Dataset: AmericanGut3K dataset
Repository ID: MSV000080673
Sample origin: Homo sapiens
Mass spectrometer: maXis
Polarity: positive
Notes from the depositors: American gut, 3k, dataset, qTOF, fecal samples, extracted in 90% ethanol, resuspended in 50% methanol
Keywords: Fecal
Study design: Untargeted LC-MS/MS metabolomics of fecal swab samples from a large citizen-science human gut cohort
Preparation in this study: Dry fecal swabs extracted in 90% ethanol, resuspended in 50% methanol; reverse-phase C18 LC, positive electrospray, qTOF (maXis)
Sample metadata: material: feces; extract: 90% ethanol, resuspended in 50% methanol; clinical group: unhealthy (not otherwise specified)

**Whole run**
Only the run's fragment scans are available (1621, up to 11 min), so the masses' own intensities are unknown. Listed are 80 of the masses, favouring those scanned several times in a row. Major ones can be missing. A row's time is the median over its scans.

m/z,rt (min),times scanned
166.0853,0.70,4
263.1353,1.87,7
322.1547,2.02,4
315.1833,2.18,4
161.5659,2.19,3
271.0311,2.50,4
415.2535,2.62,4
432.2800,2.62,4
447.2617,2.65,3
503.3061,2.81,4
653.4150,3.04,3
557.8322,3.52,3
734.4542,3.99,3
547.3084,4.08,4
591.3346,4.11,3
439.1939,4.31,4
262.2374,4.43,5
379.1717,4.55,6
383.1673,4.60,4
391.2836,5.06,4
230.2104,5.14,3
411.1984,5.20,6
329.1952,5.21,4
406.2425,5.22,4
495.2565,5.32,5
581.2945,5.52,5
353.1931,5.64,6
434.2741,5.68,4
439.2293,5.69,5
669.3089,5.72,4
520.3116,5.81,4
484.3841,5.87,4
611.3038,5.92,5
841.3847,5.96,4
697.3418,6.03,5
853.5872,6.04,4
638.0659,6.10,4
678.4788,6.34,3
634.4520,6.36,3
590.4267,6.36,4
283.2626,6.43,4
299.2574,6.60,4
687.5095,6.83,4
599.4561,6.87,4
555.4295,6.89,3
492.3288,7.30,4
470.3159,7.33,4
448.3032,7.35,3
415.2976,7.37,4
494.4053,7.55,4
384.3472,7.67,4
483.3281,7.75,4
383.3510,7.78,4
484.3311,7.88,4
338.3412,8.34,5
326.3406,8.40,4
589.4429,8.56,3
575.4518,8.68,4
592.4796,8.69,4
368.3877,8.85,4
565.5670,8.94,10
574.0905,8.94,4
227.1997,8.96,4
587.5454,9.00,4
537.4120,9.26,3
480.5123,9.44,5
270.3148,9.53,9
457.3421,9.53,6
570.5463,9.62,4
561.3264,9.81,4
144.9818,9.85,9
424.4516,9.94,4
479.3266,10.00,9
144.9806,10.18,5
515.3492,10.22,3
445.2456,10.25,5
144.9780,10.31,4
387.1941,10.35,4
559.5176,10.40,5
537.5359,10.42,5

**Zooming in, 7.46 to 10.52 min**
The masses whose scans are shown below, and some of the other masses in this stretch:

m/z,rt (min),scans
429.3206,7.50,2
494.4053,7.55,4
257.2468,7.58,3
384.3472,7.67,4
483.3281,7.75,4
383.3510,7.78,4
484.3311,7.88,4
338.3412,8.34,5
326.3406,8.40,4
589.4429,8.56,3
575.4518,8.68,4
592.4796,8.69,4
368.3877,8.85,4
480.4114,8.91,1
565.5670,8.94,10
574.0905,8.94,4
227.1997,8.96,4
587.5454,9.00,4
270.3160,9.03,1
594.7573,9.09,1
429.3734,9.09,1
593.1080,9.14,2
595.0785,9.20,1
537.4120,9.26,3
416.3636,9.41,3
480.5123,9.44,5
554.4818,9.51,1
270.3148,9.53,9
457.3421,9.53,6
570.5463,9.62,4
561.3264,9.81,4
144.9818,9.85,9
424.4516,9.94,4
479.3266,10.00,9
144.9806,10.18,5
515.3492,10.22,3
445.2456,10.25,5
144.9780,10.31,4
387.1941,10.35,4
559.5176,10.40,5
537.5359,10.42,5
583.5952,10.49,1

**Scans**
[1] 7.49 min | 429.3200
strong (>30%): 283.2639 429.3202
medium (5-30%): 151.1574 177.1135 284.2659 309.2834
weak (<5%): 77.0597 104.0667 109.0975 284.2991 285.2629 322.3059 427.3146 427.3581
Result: Ion formula probably C24H45O6+. (p = 0.61).
Peak assignments: 283.2639 C18H35O2+ (C6H10O4 lost); 77.0597 C3H9O2+

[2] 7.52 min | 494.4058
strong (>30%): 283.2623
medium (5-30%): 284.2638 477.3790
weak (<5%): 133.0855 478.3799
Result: The ion is C26H56NO7+. Some main peaks are unassigned, so the spectrum may be mixed.

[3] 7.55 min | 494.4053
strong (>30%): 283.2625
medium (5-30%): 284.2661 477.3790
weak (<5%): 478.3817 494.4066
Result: The ion is C26H56NO7+. Some main peaks are unassigned, so the spectrum may be mixed.

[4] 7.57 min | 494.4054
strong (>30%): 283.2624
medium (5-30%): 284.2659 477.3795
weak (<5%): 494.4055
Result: The ion is C26H56NO7+. Some main peaks are unassigned, so the spectrum may be mixed.

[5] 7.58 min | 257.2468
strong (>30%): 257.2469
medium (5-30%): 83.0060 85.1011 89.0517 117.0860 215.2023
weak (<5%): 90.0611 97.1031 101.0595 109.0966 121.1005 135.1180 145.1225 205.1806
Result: The ion is C16H33O2+.

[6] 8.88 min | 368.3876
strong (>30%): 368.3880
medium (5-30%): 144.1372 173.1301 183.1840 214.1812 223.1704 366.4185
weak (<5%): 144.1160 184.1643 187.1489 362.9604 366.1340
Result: The ion is C24H50NO+. A better scan would help confirm this.

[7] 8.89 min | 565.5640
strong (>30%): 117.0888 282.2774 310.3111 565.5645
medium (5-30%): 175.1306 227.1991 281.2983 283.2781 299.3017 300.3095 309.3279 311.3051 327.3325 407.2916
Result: Ion C36H73N2O2+, likely [M+H]+ of C36H72N2O2; structure open. A better scan would help confirm this. (p = 0.76).
Structure candidates for C36H72N2O2 [M+H]+, most likely first: N-[2-(hexadecanoylamino)ethyl]octadecanamide, CCCCCCCCCCCCCCCCCC(=O)NCCNC(=O)CCCCCCCCCCCCCCC, p=22%; N-[4-(hexadecanoylamino)butyl]hexadecanamide, CCCCCCCCCCCCCCCC(=O)NCCCCNC(=O)CCCCCCCCCCCCCCC, p=8%; not listed, p=70%
Peak assignments: 565.5645 precursor; 311.3051 C19H39N2O+; 310.3111 C20H40NO+; 282.2774 C18H36NO+; 227.1991 C14H27O2+

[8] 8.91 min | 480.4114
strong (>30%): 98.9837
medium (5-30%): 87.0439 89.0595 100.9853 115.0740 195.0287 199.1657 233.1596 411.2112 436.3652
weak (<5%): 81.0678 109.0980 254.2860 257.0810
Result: By mass alone: 89.0595 C4H9O2+, 87.0439 C4H7O2+.

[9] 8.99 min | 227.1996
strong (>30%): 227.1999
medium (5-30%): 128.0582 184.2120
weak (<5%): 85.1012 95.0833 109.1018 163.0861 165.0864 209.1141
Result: The ion is C14H27O2+. A better scan would help confirm this.

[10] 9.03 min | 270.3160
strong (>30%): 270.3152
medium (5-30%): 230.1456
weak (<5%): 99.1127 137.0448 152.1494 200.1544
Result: The ion is C18H40N+.

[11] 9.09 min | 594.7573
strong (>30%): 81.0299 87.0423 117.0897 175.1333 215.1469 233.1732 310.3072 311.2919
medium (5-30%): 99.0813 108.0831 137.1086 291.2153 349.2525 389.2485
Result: No confident match or formula.

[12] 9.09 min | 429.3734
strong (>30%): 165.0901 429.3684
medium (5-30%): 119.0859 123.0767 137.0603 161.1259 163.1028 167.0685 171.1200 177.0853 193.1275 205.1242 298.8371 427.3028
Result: By mass alone: 137.0603 C8H9O2+, 119.0859 C9H11+.

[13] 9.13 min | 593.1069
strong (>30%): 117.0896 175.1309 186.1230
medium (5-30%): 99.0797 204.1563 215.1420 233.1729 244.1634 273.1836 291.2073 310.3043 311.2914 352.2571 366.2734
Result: No annotation.

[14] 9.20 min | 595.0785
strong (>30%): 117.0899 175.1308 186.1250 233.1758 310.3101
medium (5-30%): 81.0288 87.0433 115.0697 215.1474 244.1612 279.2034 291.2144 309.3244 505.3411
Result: By mass alone: 87.0433 C4H7O2+.

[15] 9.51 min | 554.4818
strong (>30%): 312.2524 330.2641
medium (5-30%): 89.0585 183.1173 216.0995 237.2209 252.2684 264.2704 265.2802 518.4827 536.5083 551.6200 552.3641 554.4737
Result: Ion formula probably C33H64NO5+. A better scan would help confirm this. (p = 0.51).
Structure candidates for C33H63NO5 [M+H]+, most likely first: CC(C)CCCCCCCCCCCC(=O)OC(CCCCCCCCCCC(C)C)CC(=O)NCC(=O)O, p=7%; Topostin B-553, CCCCCCCCCCCCCC(CC(=O)NCC(=O)O)OC(=O)CCCCCCCCCCCC(C)C, p=5%; not listed, p=88%
Peak assignments: 554.4737 precursor; 330.2641 C18H36NO4+; 312.2524 C18H34NO3+; 252.2684 C17H34N+; 237.2209 C16H29O+; 183.1173 C14H15+

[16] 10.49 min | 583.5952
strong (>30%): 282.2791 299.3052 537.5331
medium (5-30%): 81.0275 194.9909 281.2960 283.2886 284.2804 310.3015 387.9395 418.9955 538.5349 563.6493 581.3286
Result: [M+NH4]+ of C36H72N2O2; a weak lead is N-[2-(hexadecanoylamino)ethyl]octadecanamide, CCCCCCCCCCCCCCCCCC(=O)NCCNC(=O)CCCCCCCCCCCCCCC or something close to it. The selected precursor is its M+1 isotope peak. (p = 0.66)

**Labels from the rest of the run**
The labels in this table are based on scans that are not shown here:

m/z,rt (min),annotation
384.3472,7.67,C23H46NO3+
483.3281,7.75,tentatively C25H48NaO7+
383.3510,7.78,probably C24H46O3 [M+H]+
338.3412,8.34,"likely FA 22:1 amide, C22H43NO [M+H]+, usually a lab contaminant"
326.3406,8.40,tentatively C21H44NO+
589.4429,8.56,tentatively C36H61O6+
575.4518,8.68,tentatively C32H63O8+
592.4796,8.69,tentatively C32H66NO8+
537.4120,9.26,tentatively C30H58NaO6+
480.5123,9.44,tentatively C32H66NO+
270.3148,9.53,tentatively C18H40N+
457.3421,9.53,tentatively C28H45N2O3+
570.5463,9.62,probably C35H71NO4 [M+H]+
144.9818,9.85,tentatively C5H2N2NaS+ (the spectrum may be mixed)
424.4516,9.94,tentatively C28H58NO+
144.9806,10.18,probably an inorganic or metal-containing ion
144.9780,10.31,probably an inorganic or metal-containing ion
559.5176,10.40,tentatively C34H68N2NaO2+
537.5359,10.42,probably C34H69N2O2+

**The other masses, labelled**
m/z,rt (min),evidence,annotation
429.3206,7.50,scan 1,tentatively C24H45O6+
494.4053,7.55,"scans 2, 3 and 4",probably C26H56NO7+ (the spectrum may be mixed)
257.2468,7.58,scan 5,probably C16H33O2+
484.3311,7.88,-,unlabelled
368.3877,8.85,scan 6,probably C24H50NO+
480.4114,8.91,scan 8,unlabelled
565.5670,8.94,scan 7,probably C36H72N2O2 [M+H]+
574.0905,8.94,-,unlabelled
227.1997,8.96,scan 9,probably C14H27O2+
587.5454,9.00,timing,probably [M+Na]+ of the molecule that gives 565.5670 (C36H72N2O2)
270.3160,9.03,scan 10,probably C18H40N+
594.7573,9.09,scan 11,unlabelled
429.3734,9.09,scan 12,unlabelled
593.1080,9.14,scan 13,unlabelled
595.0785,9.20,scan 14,unlabelled
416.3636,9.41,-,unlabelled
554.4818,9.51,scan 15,tentatively C33H64NO5+
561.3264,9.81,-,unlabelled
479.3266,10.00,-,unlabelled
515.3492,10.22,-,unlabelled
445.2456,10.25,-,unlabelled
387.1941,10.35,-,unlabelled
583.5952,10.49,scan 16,perhaps an isotope peak of C36H76N3O2+

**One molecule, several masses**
- At 8.94 min, 2 masses probably come from one molecule, C36H72N2O2: 565.5670 [M+H]+ and 587.5454 [M+Na]+.